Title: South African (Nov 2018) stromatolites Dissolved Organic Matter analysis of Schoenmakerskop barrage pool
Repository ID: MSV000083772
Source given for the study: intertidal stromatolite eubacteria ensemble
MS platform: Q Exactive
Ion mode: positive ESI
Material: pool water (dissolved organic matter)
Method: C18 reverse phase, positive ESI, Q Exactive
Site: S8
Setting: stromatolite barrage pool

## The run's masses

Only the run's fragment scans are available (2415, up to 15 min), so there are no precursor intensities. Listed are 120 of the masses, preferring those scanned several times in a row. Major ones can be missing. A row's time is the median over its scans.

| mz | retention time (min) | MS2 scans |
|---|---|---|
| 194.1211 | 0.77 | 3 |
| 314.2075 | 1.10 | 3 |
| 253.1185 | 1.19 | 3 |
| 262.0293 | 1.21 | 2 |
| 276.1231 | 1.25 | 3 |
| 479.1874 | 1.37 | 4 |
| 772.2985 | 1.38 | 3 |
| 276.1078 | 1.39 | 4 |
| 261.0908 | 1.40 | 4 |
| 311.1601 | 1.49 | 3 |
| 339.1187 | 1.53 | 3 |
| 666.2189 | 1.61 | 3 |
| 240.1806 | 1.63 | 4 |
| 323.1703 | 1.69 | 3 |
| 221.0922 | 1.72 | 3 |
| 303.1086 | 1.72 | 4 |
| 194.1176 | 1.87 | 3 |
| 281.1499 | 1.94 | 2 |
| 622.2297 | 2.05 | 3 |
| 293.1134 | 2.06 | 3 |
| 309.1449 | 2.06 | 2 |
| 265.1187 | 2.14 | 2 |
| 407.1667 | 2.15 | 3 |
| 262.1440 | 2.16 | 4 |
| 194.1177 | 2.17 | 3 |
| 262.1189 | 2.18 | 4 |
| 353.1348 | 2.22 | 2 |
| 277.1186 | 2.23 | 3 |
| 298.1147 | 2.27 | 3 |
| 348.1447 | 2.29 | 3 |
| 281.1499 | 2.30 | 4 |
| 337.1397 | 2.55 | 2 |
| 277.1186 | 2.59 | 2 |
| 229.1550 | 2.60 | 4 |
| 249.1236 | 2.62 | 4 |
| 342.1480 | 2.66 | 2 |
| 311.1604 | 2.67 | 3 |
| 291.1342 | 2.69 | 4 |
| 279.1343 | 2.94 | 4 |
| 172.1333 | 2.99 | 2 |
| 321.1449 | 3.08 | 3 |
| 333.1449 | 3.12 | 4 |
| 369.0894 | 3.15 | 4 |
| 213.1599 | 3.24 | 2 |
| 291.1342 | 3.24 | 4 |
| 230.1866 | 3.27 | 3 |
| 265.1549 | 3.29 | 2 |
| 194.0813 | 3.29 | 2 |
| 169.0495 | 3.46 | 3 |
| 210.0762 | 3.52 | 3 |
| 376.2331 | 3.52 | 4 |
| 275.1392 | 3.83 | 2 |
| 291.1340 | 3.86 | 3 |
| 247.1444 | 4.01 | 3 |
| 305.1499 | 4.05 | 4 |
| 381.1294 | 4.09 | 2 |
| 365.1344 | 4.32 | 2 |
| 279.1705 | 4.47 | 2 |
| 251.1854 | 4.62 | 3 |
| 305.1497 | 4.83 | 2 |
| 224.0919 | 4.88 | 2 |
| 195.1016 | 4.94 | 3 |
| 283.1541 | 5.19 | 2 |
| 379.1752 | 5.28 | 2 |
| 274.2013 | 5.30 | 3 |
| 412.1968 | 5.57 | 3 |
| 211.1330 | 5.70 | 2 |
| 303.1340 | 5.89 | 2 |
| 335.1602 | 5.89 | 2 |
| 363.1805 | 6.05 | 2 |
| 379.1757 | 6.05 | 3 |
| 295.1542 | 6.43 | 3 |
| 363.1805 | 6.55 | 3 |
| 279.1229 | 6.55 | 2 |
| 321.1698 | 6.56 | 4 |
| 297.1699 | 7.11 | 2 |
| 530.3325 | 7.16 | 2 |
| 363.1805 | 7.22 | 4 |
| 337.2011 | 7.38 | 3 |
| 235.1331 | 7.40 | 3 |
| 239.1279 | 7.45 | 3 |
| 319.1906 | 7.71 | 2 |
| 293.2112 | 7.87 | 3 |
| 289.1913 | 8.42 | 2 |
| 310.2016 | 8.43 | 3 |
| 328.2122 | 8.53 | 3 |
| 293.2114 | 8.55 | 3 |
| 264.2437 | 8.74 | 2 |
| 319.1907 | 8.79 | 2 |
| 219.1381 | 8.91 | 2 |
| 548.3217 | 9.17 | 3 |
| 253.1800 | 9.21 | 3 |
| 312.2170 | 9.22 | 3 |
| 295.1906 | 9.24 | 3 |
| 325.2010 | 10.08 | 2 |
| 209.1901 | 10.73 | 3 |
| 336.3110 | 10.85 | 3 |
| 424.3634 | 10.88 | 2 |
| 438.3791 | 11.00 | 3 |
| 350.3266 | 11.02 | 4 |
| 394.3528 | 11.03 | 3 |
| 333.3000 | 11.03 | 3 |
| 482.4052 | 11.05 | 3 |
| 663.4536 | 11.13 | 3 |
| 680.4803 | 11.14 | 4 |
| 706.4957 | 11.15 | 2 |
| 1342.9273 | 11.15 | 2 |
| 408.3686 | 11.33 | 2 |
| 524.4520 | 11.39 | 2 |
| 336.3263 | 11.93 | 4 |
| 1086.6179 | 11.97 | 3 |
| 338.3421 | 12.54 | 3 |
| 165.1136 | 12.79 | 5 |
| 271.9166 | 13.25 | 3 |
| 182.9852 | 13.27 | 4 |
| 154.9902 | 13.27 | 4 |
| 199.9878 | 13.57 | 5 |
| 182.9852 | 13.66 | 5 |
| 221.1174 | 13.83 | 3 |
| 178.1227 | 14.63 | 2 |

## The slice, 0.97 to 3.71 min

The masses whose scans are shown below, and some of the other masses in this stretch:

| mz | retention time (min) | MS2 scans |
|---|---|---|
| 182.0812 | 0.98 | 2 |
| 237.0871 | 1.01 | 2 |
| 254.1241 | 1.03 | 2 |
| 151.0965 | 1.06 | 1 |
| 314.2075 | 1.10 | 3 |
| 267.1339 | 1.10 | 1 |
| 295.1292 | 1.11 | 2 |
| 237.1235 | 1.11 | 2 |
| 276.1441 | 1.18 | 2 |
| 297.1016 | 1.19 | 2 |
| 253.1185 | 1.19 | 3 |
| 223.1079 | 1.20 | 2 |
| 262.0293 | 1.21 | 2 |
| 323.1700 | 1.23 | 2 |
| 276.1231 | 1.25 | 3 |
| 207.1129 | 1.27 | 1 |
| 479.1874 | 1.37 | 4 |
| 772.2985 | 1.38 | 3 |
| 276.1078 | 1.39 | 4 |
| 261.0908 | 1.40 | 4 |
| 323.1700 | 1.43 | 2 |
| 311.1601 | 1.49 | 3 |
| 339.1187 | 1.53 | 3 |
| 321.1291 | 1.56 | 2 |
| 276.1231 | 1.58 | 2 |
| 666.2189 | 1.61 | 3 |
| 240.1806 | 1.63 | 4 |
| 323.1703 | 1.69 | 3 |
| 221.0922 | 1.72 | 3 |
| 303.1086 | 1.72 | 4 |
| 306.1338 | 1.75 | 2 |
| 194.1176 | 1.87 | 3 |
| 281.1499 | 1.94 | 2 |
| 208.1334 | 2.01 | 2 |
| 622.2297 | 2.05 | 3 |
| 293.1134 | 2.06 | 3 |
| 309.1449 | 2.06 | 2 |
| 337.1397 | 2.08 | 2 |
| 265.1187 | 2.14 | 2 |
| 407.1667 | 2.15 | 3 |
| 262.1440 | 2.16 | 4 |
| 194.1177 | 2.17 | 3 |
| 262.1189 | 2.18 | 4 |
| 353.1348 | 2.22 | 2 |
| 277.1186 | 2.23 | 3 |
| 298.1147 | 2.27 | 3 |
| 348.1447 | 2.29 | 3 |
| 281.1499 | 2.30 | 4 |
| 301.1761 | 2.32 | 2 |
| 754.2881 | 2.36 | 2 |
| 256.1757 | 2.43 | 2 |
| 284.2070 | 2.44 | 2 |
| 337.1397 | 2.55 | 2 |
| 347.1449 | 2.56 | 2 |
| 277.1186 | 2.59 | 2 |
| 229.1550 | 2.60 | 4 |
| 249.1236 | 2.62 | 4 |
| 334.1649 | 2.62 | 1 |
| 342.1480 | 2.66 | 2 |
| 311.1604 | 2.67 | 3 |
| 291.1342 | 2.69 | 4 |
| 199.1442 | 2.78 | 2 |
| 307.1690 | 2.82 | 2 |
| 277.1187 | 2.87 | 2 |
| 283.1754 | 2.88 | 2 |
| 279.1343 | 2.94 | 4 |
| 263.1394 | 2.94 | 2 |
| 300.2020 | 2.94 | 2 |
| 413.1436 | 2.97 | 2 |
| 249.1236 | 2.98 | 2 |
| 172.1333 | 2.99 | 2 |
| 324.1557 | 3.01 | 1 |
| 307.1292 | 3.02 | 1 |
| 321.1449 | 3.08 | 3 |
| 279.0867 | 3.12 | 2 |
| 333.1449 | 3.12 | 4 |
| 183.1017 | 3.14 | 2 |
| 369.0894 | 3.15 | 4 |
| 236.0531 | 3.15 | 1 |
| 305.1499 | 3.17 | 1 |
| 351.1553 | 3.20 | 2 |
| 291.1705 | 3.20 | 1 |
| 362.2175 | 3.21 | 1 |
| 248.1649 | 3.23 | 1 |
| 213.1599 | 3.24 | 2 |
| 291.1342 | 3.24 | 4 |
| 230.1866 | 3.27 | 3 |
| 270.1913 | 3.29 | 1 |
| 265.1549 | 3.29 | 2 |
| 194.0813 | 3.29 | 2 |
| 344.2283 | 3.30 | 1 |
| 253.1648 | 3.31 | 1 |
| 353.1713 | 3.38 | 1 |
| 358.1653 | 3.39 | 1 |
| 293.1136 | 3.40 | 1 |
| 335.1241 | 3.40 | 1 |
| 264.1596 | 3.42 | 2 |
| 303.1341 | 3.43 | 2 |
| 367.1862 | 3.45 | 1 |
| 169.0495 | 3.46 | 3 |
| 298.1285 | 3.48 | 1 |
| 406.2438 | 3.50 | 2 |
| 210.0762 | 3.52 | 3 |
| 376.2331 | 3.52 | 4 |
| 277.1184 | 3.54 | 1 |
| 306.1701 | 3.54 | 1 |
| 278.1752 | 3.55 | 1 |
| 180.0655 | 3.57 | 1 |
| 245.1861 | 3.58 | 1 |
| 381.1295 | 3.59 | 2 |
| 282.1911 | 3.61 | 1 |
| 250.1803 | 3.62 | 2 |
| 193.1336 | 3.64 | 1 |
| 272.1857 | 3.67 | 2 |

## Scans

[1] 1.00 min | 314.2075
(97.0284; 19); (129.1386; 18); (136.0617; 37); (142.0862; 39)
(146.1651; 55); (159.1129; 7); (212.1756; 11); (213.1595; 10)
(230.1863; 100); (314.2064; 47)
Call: Tentative formulas, best first: C15H28N3O4+, score 0.45. By mass alone: 159.1129 C7H15N2O2+, 146.1651 C7H20N3+, 142.0862 C7H12NO2+, 136.0617 C5H6N5+, 129.1386 C7H17N2+, 97.0284 C5H5O2+.

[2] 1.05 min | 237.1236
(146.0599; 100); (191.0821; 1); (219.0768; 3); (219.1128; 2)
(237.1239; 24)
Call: Composition C12H17N2O3+; not identified further.
Possible structures for C12H13NO3 [M+NH4]+ (probability):
- ethyl 2-(5-hydroxy-1H-indol-3-yl)acetate, CCOC(=O)Cc1c[nH]c2ccc(O)cc12 (0.13)
- other (0.87)
Peak formulas, by exact mass:
- 146.0599 C9H8NO+ (C3H9NO2 lost)
- 237.1239 C12H17N2O3+ precursor

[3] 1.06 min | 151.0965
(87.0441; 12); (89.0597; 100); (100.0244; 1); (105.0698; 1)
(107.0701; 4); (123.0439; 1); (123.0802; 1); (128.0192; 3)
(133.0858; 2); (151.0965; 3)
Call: [M+H]+ of C6H14O4, probably Triethylene glycol, OCCOCCOCCO.
Possible structures for C6H14O4 [M+H]+ (probability):
- Triethylene glycol, OCCOCCOCCO (0.78)
- other (0.22)
Peak formulas, by exact mass:
- 87.0441 C4H7O2+
- 89.0597 C4H9O2+ (C2H6O2 lost)
- 151.0965 C6H15O4+ precursor

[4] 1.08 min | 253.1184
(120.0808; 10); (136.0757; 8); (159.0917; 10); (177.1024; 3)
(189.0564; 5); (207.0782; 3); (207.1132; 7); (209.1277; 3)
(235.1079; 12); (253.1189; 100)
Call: C12H17N2O4+; most likely C12H16N2O4 as [M+H]+. No structure assigned.
Peak formulas, by exact mass:
- 120.0808 C8H10N+ (C4H7NO4 lost)
- 136.0757 C8H10NO+ (C4H7NO3 lost)
- 159.0917 C10H11N2+ (C2H6O4 lost)
- 177.1024 C10H13N2O+ (C2H4O3 lost)
- 207.1132 C11H15N2O2+ (CH2O2 lost)
- 209.1277 C11H17N2O2+ (CO2 lost)
- 235.1079 C12H15N2O3+ (H2O lost)
- 253.1189 C12H17N2O4+ precursor

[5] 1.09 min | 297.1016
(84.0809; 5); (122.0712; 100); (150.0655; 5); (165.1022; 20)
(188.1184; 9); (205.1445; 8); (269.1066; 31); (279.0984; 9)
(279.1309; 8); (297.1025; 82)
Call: Composition C12H17N4O3S+; not identified further. Class: Diazines.
Peak formulas, by exact mass:
- 84.0809 C5H10N+
- 122.0712 C6H8N3+ (C6H9NO3S lost)
- 150.0655 C7H8N3O+ (C5H9NO2S lost)
- 165.1022 C9H13N2O+ (C3H4N2O2S lost)
- 188.1184 C11H14N3+ (CH3NO3S lost)
- 205.1445 C11H17N4+ (CO3S lost)
- 269.1066 C11H17N4O2S+ (CO lost)
- 297.1025 C12H17N4O3S+ precursor

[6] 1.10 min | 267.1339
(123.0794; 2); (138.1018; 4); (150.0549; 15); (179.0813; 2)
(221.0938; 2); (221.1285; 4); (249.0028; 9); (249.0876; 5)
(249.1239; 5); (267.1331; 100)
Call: Composition C13H19N2O4+; not identified further.
Peak formulas, by exact mass:
- 150.0549 C8H8NO2+ (C5H11NO2 lost)
- 179.0813 C9H11N2O2+ (C4H8O2 lost)
- 221.1285 C12H17N2O2+ (CH2O2 lost)
- 249.1239 C13H17N2O3+ (H2O lost)
- 267.1331 C13H19N2O4+ precursor

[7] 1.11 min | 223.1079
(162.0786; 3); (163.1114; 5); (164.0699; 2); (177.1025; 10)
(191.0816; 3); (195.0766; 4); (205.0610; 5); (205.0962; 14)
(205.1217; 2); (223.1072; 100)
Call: Composition C11H15N2O3+; not identified further.
Peak formulas, by exact mass:
- 162.0786 C9H10N2O+•
- 164.0699 C9H10NO2+ (C2H5NO lost)
- 177.1025 C10H13N2O+ (CH2O2 lost)
- 191.0816 C10H11N2O2+ (CH4O lost)
- 195.0766 C9H11N2O3+ (C2H4 lost)
- 205.0962 C11H13N2O2+ (H2O lost)
- 223.1072 C11H15N2O3+ precursor

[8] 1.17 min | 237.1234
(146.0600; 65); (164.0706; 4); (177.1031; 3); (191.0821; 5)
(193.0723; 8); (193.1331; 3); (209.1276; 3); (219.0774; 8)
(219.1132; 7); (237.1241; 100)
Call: Composition C12H17N2O3+; not identified further.
Peak formulas, by exact mass:
- 146.0600 C9H8NO+ (C3H9NO2 lost)
- 164.0706 C9H10NO2+ (C3H7NO lost)
- 177.1031 C10H13N2O+ (C2H4O2 lost)
- 191.0821 C10H11N2O2+ (C2H6O lost)
- 193.1331 C11H17N2O+ (CO2 lost)
- 209.1276 C11H17N2O2+ (CO lost)
- 219.1132 C12H15N2O2+ (H2O lost)
- 237.1241 C12H17N2O3+ precursor

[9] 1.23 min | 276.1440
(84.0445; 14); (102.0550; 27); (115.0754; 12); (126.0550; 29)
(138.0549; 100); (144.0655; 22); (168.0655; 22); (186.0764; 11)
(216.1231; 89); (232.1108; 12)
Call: Composition C12H22NO6+; not identified further. Class: Organooxygen compounds.
Peak formulas, by exact mass:
- 84.0445 C4H6NO+ (C8H16O5 lost)
- 102.0550 C4H8NO2+ (C8H14O4 lost)
- 115.0754 C6H11O2+ (C6H11NO4 lost)
- 126.0550 C6H8NO2+ (C6H14O4 lost)
- 138.0549 C7H8NO2+
- 144.0655 C6H10NO3+ (C6H12O3 lost)
- 186.0764 C8H12NO4+ (C4H10O2 lost)
- 216.1231 C10H18NO4+ (C2H4O2 lost)

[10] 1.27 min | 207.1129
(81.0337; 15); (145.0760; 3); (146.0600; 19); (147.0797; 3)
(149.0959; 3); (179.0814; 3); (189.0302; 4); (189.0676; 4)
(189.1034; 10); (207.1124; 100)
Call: Composition C11H15N2O2+; not identified further.
Peak formulas, by exact mass:
- 81.0337 C5H5O+ (C6H10N2O lost)
- 145.0760 C9H9N2+ (C2H6O2 lost)
- 146.0600 C9H8NO+ (C2H7NO lost)
- 147.0797 C10H11O+ (CH4N2O lost)
- 149.0959 C10H13O+ (CH2N2O lost)
- 179.0814 C9H11N2O2+ (C2H4 lost)
- 207.1124 C11H15N2O2+ precursor

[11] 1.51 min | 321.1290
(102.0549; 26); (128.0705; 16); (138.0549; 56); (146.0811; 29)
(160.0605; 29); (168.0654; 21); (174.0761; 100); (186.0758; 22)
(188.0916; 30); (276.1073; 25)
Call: C12H21N2O8+; most likely C12H20N2O8 as [M+H]+. No structure assigned.
Peak formulas, by exact mass:
- 102.0549 C4H8NO2+
- 128.0705 C6H10NO2+ (C6H11NO6 lost)
- 138.0549 C7H8NO2+ (C5H13NO6 lost)
- 146.0811 C6H12NO3+ (C6H9NO5 lost)
- 160.0605 C6H10NO4+ (C6H11NO4 lost)
- 168.0654 C8H10NO3+ (C4H11NO5 lost)
- 174.0761 C7H12NO4+ (C5H9NO4 lost)
- 186.0758 C8H12NO4+ (C4H9NO4 lost)
- 188.0916 C8H14NO4+ (C4H7NO4 lost)
- 276.1073 C11H18NO7+ (CH3NO lost)

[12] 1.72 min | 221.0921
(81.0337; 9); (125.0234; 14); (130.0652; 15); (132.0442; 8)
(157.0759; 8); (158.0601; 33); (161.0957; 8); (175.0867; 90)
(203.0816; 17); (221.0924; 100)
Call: Composition C11H13N2O3+; not identified further.
Peak formulas, by exact mass:
- 81.0337 C5H5O+ (C6H8N2O2 lost)
- 125.0234 C6H5O3+ (C5H8N2 lost)
- 130.0652 C9H8N+ (C2H5NO3 lost)
- 132.0442 C8H6NO+ (C3H7NO2 lost)
- 157.0759 C10H9N2+ (CH2O2 + H2O lost)
- 158.0601 C10H8NO+ (CH5NO2 lost)
- 175.0867 C10H11N2O+ (CH2O2 lost)
- 203.0816 C11H11N2O2+ (H2O lost)
- 221.0924 C11H13N2O3+ precursor

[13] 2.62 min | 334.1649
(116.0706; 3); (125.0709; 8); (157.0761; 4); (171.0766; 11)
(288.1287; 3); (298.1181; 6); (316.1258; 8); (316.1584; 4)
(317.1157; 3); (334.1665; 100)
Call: By mass alone: 171.0766 C7H11N2O3+, 157.0761 C10H9N2+, 125.0709 C6H9N2O+, 116.0706 C5H10NO2+.

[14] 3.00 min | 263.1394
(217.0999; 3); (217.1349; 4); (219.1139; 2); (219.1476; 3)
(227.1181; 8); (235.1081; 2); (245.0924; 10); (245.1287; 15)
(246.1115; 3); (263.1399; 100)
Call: Composition C14H19N2O3+; not identified further.
Peak formulas, by exact mass:
- 227.1181 C14H15N2O+ (2 H2O lost)
- 235.1081 C12H15N2O3+ (C2H4 lost)
- 245.1287 C14H17N2O2+ (H2O lost)
- 246.1115 C14H16NO3+ (NH3 lost)
- 263.1399 C14H19N2O3+ precursor

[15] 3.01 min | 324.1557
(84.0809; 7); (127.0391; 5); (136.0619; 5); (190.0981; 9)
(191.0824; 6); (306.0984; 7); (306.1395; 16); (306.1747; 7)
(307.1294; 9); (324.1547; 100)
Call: Tentative composition C15H22N3O5+.

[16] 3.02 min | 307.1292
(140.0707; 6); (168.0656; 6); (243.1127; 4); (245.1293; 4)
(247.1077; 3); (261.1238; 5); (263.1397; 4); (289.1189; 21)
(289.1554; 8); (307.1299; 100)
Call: Composition C15H19N2O5+; not identified further.
Peak formulas, by exact mass:
- 140.0707 C7H10NO2+ (C8H9NO3 lost)
- 168.0656 C8H10NO3+ (C7H9NO2 lost)
- 243.1127 C14H15N2O2+ (CH2O2 + H2O lost)
- 245.1293 C14H17N2O2+ (CH2O3 lost)
- 247.1077 C13H15N2O3+ (C2H4O2 lost)
- 261.1238 C14H17N2O3+ (CH2O2 lost)
- 263.1397 C14H19N2O3+ (CO2 lost)
- 289.1189 C15H17N2O4+ (H2O lost)
- 307.1299 C15H19N2O5+ precursor

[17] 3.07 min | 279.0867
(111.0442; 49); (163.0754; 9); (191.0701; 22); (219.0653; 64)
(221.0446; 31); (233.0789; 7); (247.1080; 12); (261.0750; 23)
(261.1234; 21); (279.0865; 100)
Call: Composition C14H15O6+; not identified further.
Peak formulas, by exact mass:
- 111.0442 C6H7O2+ (C8H8O4 lost)
- 163.0754 C10H11O2+ (C4H4O4 lost)
- 191.0701 C11H11O3+ (C3H4O3 lost)
- 219.0653 C12H11O4+ (C2H4O2 lost)
- 221.0446 C11H9O5+ (C3H6O lost)
- 261.0750 C14H13O5+ (H2O lost)
- 279.0865 C14H15O6+ precursor

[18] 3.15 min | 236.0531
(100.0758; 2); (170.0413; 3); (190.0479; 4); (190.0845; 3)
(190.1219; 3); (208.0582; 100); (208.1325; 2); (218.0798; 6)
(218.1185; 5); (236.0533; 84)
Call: Tentative formulas, best first: C9H11NNaO5+, score 0.22. Mass differences fit CO to 208.0582.

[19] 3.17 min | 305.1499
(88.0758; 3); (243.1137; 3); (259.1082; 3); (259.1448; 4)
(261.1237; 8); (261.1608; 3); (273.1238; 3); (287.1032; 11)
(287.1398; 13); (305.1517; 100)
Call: Mass differences fit H2O to 287.1398, CH4O to 273.1238, CO2 to 261.1608, CH2O2 to 259.1448. By mass alone: 88.0758 C4H10NO+.

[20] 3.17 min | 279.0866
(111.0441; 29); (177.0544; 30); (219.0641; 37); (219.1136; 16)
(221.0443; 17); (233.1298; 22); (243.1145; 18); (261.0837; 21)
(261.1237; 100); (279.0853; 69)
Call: Composition C14H15O6+; not identified further. This scan alone may not settle the call.

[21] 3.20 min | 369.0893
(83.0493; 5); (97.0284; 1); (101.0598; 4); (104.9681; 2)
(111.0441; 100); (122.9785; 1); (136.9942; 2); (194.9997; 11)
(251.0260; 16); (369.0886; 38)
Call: By mass alone: 111.0441 C6H7O2+, 83.0493 C5H7O+.

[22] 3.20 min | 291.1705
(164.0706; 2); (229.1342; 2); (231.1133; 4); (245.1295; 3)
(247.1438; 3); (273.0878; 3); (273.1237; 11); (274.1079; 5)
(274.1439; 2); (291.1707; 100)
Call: Tentative composition C16H23N2O3+. The call may need more than this one scan.

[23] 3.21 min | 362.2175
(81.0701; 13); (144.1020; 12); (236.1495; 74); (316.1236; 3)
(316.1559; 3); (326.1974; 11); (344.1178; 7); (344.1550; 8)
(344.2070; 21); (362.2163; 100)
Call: Tentative formulas, best first: C17H32NO7+, score 0.92. The first would be C17H31NO7 as [M+H]+. Assuming C17H32NO7+: fragment formulas: 344.2070 C17H30NO6+, 236.1495 C10H22NO5+, 144.1020 C7H14NO2+, 81.0701 C6H9+. Mass differences fit H2O to 344.2070.

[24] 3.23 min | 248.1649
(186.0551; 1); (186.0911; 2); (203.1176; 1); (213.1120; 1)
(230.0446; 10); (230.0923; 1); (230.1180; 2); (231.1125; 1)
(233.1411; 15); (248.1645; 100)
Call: Tentative composition C15H22NO2+.
Possible structures for C15H21NO2 [M+H]+ (probability):
- COc1c2c(c3c(c1OC)CCN(C)C3)CCC2 (0.07)
- 1-butyl-6,7-dimethoxy-3,4-dihydroisoquinoline, CCCCC1=NCCc2cc(OC)c(OC)cc21 (0.04)
- other (0.89)
Peak formulas, by exact mass:
- 186.0911 C12H12NO+
- 233.1411 C14H19NO2+•
- 248.1645 C15H22NO2+ precursor

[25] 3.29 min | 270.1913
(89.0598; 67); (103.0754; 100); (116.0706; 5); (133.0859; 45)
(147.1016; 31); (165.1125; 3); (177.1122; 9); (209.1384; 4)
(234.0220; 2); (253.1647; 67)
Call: [M+NH4]+ of C11H24O6: 2,5,8,11,14-Pentaoxahexadecan-16-ol, COCCOCCOCCOCCOCCO. Class: Organooxygen compounds.
Possible structures for C11H24O6 [M+NH4]+ (probability):
- 2,5,8,11,14-Pentaoxahexadecan-16-ol, COCCOCCOCCOCCOCCO (0.95)
- other (0.05)
Peak formulas, by exact mass:
- 89.0598 C4H9O2+
- 103.0754 C5H11O2+
- 147.1016 C7H15O3+
- 177.1122 C8H17O4+
- 253.1647 C11H25O6+ (NH3 lost)

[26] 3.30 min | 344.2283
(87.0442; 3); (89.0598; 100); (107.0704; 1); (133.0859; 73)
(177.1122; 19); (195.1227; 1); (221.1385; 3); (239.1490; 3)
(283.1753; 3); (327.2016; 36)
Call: [M+NH4]+ of C14H30O8, probably heptaethylene glycol, OCCOCCOCCOCCOCCOCCOCCO. Class: Organooxygen compounds.
Possible structures for C14H30O8 [M+NH4]+ (probability):
- heptaethylene glycol, OCCOCCOCCOCCOCCOCCOCCO (0.80)
- other (0.20)
Peak formulas, by exact mass:
- 89.0598 C4H9O2+
- 177.1122 C8H17O4+
- 327.2016 C14H31O8+ (NH3 lost)

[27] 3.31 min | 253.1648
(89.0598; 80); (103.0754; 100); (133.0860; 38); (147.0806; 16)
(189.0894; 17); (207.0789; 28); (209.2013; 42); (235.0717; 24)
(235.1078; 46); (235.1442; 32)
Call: Comes out with scan 25, and together they fit one molecule, C11H24O6, as [M+NH4]+ there and [M+H]+ here. From this scan alone: By mass alone: 103.0754 C5H11O2+, 89.0598 C4H9O2+.

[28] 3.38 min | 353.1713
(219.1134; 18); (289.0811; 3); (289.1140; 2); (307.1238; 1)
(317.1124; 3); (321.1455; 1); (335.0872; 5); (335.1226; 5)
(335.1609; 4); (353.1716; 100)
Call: Mass differences fit H2O to 335.1609.

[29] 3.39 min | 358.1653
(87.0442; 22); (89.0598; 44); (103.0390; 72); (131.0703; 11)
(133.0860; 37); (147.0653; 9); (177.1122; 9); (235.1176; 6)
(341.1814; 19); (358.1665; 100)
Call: Tentative formulas, best first: C20H24NO5+, score 0.78. Assuming C20H24NO5+: assigned product ions: 147.0653 C6H11O4+, 131.0703 C6H11O3+, 103.0390 C4H7O3+, 87.0442 C4H7O2+.

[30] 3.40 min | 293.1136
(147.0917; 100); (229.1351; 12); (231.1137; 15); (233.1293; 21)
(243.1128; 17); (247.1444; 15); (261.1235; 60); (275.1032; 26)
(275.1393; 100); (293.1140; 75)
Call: C14H17N2O5+; most likely C14H16N2O5 as [M+H]+. No structure assigned.

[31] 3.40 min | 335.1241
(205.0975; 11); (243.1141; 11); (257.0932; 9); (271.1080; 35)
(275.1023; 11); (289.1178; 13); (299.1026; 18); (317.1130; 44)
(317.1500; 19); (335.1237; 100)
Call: C16H19N2O6+; most likely C16H18N2O6 as [M+H]+. No structure assigned.
Peak formulas, by exact mass:
- 205.0975 C11H13N2O2+ (C5H6O4 lost)
- 271.1080 C15H15N2O3+ (CH2O2 + H2O lost)
- 275.1023 C14H15N2O4+ (C2H4O2 lost)
- 289.1178 C15H17N2O4+ (CH2O2 lost)
- 299.1026 C16H15N2O4+ (2 H2O lost)
- 317.1130 C16H17N2O5+ (H2O lost)
- 335.1237 C16H19N2O6+ precursor

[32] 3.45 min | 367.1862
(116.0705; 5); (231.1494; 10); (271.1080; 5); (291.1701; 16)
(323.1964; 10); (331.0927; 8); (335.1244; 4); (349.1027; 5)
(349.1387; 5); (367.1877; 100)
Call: Tentative formulas, best first: C18H27N2O6+, score 0.82. The first would be C18H26N2O6 as [M+H]+. Assuming C18H27N2O6+: assigned ions: 323.1964 C17H27N2O4+, 291.1701 C16H23N2O3+, 271.1080 C15H15N2O3+, 231.1494 C14H19N2O+, 116.0705 C5H10NO2+. Mass differences fit CO2 to 323.1964.

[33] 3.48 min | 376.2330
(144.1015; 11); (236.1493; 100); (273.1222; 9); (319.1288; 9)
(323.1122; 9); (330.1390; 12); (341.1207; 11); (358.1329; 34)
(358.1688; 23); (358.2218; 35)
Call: Tentatively the lipid LDGTS 8:1;O (C18H33NO7, [M+H]+). This scan alone may not settle the call.
Peak formulas, by exact mass:
- 144.1015 C7H14NO2+
- 236.1493 C10H22NO5+ (C8H12O2 lost)
- 358.2218 C18H32NO6+ (H2O lost)

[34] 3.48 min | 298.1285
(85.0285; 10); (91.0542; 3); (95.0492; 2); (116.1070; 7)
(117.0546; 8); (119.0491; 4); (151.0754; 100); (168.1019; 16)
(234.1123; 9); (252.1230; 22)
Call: Tentatively COc1cc(CCNC(CCC(=O)O)C(=O)O)ccc1O or a related isomer (C14H19NO6, [M+H]+).
Peak formulas, by exact mass:
- 85.0285 C4H5O2+
- 116.1070 C6H14NO+ (C8H6O5 lost)
- 117.0546 C5H9O3+ (C9H11NO3 lost)
- 151.0754 C9H11O2+ (C5H9NO4 lost)
- 168.1019 C9H14NO2+ (C5H6O4 lost)
- 234.1123 C13H16NO3+ (CH2O2 + H2O lost)
- 252.1230 C13H18NO4+ (CH2O2 lost)

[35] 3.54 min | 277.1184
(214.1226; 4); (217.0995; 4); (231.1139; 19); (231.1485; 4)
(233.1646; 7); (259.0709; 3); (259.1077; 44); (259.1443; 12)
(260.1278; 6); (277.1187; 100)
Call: Composition C14H17N2O4+; not identified further.

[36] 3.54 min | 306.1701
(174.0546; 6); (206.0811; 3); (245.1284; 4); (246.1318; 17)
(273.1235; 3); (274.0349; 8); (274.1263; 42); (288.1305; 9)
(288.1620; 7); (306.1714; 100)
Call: Composition C17H24NO4+; not identified further. This scan alone may not settle the call.

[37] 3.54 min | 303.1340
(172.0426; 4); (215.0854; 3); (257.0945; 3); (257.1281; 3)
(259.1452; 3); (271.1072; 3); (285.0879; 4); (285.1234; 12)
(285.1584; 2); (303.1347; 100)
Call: Composition C16H19N2O4+; not identified further. This scan alone may not settle the call.

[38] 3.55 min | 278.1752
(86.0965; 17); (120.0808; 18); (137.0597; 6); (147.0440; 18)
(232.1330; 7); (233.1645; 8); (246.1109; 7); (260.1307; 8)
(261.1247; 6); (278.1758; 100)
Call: Tentative composition C16H24NO3+.
Peak formulas, by exact mass:
- 86.0965 C5H12N+ (C11H12O3 lost)
- 120.0808 C8H10N+ (C8H14O3 lost)
- 137.0597 C8H9O2+ (C8H15NO lost)
- 147.0440 C9H7O2+ (C7H17NO lost)
- 232.1330 C14H18NO2+ (C2H6O lost)
- 278.1758 C16H24NO3+ precursor

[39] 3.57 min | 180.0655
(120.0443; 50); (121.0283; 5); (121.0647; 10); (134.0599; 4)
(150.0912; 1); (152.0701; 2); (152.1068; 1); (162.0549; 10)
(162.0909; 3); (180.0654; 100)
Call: Composition C9H10NO3+; not identified further.
Peak formulas, by exact mass:
- 120.0443 C7H6NO+ (C2H4O2 lost)
- 121.0283 C7H5O2+ (C2H5NO lost)
- 121.0647 C8H9O+ (CHNO2 lost)
- 134.0599 C8H8NO+ (CH2O2 lost)
- 162.0549 C9H8NO2+ (H2O lost)
- 180.0654 C9H10NO3+ precursor

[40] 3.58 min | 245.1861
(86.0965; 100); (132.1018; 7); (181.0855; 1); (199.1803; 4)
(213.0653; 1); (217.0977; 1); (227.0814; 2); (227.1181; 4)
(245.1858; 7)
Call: Tentatively Leucylleucine, CC(C)CC(N)C(=O)NC(CC(C)C)C(=O)O or a related isomer (C12H24N2O3, [M+H]+).
Peak formulas, by exact mass:
- 86.0965 C5H12N+ (C7H13NO3 lost)
- 132.1018 C6H14NO2+ (C6H11NO lost)
- 199.1803 C11H23N2O+ (CH2O2 lost)
- 245.1858 C12H25N2O3+ precursor

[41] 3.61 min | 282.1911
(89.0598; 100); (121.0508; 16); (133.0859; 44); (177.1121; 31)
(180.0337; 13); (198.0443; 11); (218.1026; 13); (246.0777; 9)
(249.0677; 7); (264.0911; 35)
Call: Tentative composition C12H28NO6+.
Peak formulas, by exact mass:
- 89.0598 C4H9O2+ (C8H19NO4 lost)
- 177.1121 C8H17O4+ (C4H11NO2 lost)

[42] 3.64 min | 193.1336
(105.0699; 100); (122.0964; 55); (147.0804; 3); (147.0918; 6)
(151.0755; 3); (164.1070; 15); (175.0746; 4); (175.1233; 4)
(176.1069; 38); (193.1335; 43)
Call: [M+H]+ of C11H16N2O, probably 3-amino-N-(2-phenylethyl)propanamide, NCCC(=O)NCCc1ccccc1. Class: Carboxylic acids and derivatives.
Possible structures for C11H16N2O [M+H]+ (probability):
- 3-amino-N-(2-phenylethyl)propanamide, NCCC(=O)NCCc1ccccc1 (0.76)
- other (0.24)
Peak formulas, by exact mass:
- 105.0699 C8H9+ (C3H8N2O lost)
- 122.0964 C8H12N+ (C3H5NO lost)
- 147.0918 C9H11N2+ (C2H6O lost)
- 164.1070 C10H14NO+ (CH3N lost)
- 176.1069 C11H14NO+ (NH3 lost)
- 193.1335 C11H17N2O+ precursor

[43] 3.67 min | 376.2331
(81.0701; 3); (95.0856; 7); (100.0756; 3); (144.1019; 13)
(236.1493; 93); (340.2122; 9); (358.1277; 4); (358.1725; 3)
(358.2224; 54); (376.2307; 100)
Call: Tentatively the lipid LDGTS 8:1;O (C18H33NO7, [M+H]+).
Peak formulas, by exact mass:
- 95.0856 C7H11+
- 144.1019 C7H14NO2+
- 236.1493 C10H22NO5+ (C8H12O2 lost)
- 340.2122 C18H30NO5+ (2 H2O lost)
- 358.2224 C18H32NO6+ (H2O lost)
- 376.2307 C18H34NO7+ precursor

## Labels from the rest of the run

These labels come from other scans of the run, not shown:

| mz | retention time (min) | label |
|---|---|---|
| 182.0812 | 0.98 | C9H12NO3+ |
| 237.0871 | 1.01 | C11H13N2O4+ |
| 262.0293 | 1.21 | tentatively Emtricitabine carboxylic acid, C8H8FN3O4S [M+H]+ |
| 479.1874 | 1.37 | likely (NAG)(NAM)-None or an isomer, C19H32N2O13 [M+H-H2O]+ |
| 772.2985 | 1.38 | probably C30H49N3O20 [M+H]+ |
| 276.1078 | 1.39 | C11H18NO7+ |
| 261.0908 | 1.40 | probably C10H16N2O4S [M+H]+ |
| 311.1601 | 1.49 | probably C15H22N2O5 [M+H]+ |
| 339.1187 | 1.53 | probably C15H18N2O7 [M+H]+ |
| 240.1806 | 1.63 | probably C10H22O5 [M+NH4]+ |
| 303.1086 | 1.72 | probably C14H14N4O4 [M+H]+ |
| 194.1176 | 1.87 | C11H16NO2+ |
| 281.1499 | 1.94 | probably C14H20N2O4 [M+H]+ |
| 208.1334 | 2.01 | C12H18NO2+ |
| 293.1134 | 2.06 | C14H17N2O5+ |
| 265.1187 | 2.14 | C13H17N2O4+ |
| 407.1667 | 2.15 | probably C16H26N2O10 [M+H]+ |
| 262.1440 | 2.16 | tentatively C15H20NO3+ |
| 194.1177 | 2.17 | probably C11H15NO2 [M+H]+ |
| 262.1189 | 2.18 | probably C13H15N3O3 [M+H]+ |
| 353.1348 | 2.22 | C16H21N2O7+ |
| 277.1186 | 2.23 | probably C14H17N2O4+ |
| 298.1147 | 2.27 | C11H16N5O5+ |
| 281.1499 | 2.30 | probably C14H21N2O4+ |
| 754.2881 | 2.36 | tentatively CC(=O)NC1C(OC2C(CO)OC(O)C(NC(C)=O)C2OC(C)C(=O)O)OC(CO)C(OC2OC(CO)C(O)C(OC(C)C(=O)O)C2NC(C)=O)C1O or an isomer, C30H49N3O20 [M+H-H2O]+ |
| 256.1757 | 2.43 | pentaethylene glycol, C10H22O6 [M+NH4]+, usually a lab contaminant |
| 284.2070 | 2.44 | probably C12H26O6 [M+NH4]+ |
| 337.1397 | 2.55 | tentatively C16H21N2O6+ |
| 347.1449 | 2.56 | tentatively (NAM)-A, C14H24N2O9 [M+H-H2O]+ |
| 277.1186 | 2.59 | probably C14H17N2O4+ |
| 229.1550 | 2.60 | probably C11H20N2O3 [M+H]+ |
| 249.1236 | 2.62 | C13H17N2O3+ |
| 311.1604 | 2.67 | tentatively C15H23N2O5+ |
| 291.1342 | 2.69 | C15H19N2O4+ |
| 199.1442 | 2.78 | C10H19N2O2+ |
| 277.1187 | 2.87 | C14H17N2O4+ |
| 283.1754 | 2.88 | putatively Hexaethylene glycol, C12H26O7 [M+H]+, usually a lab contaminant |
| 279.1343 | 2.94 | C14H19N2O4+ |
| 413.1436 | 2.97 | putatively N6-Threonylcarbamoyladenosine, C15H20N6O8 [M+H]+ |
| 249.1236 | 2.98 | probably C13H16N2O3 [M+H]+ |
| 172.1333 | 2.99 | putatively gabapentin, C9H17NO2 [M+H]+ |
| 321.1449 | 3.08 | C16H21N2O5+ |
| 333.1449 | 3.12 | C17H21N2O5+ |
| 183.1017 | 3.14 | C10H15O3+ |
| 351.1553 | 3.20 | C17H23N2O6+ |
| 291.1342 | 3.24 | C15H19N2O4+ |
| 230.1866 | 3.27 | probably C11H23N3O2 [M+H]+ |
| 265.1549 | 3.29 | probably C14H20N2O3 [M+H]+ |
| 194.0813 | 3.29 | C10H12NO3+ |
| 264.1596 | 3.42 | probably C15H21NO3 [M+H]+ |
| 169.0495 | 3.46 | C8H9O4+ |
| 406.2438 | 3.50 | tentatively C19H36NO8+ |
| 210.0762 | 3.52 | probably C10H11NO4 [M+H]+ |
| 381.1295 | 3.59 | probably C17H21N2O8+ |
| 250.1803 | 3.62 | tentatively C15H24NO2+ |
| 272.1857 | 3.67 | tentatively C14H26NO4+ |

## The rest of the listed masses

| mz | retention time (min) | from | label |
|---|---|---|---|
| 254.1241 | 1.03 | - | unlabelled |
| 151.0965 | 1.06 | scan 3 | likely Triethylene glycol, C6H14O4 [M+H]+, usually a lab contaminant |
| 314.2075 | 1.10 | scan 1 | unlabelled |
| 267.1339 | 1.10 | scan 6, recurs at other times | C13H19N2O4+ (perhaps background, or a peak's tail) |
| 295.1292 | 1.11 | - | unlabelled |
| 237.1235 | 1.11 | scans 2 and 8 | C12H17N2O3+ |
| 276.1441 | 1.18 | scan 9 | C12H22NO6+ |
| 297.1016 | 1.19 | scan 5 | C12H17N4O3S+ |
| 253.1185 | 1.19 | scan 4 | probably C12H16N2O4 [M+H]+ |
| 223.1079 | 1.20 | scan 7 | C11H15N2O3+ |
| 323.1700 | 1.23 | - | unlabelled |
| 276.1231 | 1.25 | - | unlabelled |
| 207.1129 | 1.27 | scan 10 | C11H15N2O2+ |
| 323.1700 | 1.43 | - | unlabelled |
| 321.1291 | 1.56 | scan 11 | probably C12H20N2O8 [M+H]+ |
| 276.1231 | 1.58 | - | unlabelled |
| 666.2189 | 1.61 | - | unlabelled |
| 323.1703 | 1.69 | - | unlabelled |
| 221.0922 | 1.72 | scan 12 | C11H13N2O3+ |
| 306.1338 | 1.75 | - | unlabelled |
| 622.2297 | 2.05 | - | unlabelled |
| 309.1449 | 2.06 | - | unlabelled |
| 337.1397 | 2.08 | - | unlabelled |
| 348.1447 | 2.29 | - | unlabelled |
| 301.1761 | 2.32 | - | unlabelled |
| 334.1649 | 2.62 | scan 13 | unlabelled |
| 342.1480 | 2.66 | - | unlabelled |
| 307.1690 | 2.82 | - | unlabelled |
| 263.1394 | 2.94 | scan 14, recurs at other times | C14H19N2O3+ (perhaps background, or a peak's tail) |
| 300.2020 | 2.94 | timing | probably [M+NH4]+ of the molecule that gives 283.1754 (putatively Hexaethylene glycol), usually a lab contaminant |
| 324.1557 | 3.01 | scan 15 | tentatively C15H22N3O5+ |
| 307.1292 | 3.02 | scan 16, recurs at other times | C15H19N2O5+ (perhaps background, or a peak's tail) |
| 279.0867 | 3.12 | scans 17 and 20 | C14H15O6+ |
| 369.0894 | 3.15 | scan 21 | unlabelled |
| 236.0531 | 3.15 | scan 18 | unlabelled |
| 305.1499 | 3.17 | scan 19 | unlabelled |
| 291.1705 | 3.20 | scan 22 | tentatively C16H23N2O3+ |
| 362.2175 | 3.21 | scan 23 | unlabelled |
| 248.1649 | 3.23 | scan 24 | tentatively C15H22NO2+ |
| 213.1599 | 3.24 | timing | probably [M+H-NH3]+ of the molecule that gives 230.1866 (C11H23N3O2) |
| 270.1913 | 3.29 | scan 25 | 2,5,8,11,14-Pentaoxahexadecan-16-ol, C11H24O6 [M+NH4]+, usually a lab contaminant |
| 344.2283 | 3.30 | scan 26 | likely heptaethylene glycol, C14H30O8 [M+NH4]+, usually a lab contaminant |
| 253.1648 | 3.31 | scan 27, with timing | probably [M+H]+ of the molecule that gives 270.1913 (2,5,8,11,14-Pentaoxahexadecan-16-ol), usually a lab contaminant |
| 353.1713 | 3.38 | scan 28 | unlabelled |
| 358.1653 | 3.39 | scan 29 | unlabelled |
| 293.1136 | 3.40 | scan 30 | probably C14H16N2O5 [M+H]+ |
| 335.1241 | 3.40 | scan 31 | probably C16H18N2O6 [M+H]+ |
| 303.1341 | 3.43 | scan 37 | probably C16H19N2O4+ |
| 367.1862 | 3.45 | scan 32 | unlabelled |
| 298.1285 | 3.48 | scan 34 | tentatively COc1cc(CCNC(CCC(=O)O)C(=O)O)ccc1O or an isomer, C14H19NO6 [M+H]+ |
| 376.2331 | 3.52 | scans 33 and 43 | tentatively LDGTS 8:1;O, C18H33NO7 [M+H]+ |
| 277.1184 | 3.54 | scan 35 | probably C14H17N2O4+ |
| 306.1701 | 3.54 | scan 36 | probably C17H24NO4+ |
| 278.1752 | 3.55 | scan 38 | tentatively C16H24NO3+ |
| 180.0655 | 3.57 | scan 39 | C9H10NO3+ |
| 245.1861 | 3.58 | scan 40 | tentatively Leucylleucine or an isomer, C12H24N2O3 [M+H]+ |
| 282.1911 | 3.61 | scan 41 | tentatively C12H28NO6+ |
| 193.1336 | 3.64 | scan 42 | likely 3-amino-N-(2-phenylethyl)propanamide, C11H16N2O [M+H]+ |

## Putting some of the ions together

- At 2.88 min, 2 masses probably come from one molecule, putatively Hexaethylene glycol (C12H26O7), usually a lab contaminant: 283.1754 [M+H]+ and 300.2020 [M+NH4]+.
- At 3.27 min, 2 masses probably come from one molecule, C11H23N3O2: 230.1866 [M+H]+ and 213.1599 [M+H-NH3]+.
- At 3.29 min, 2 masses probably come from one molecule, 2,5,8,11,14-Pentaoxahexadecan-16-ol (C11H24O6), usually a lab contaminant: 270.1913 [M+NH4]+ and 253.1648 [M+H]+.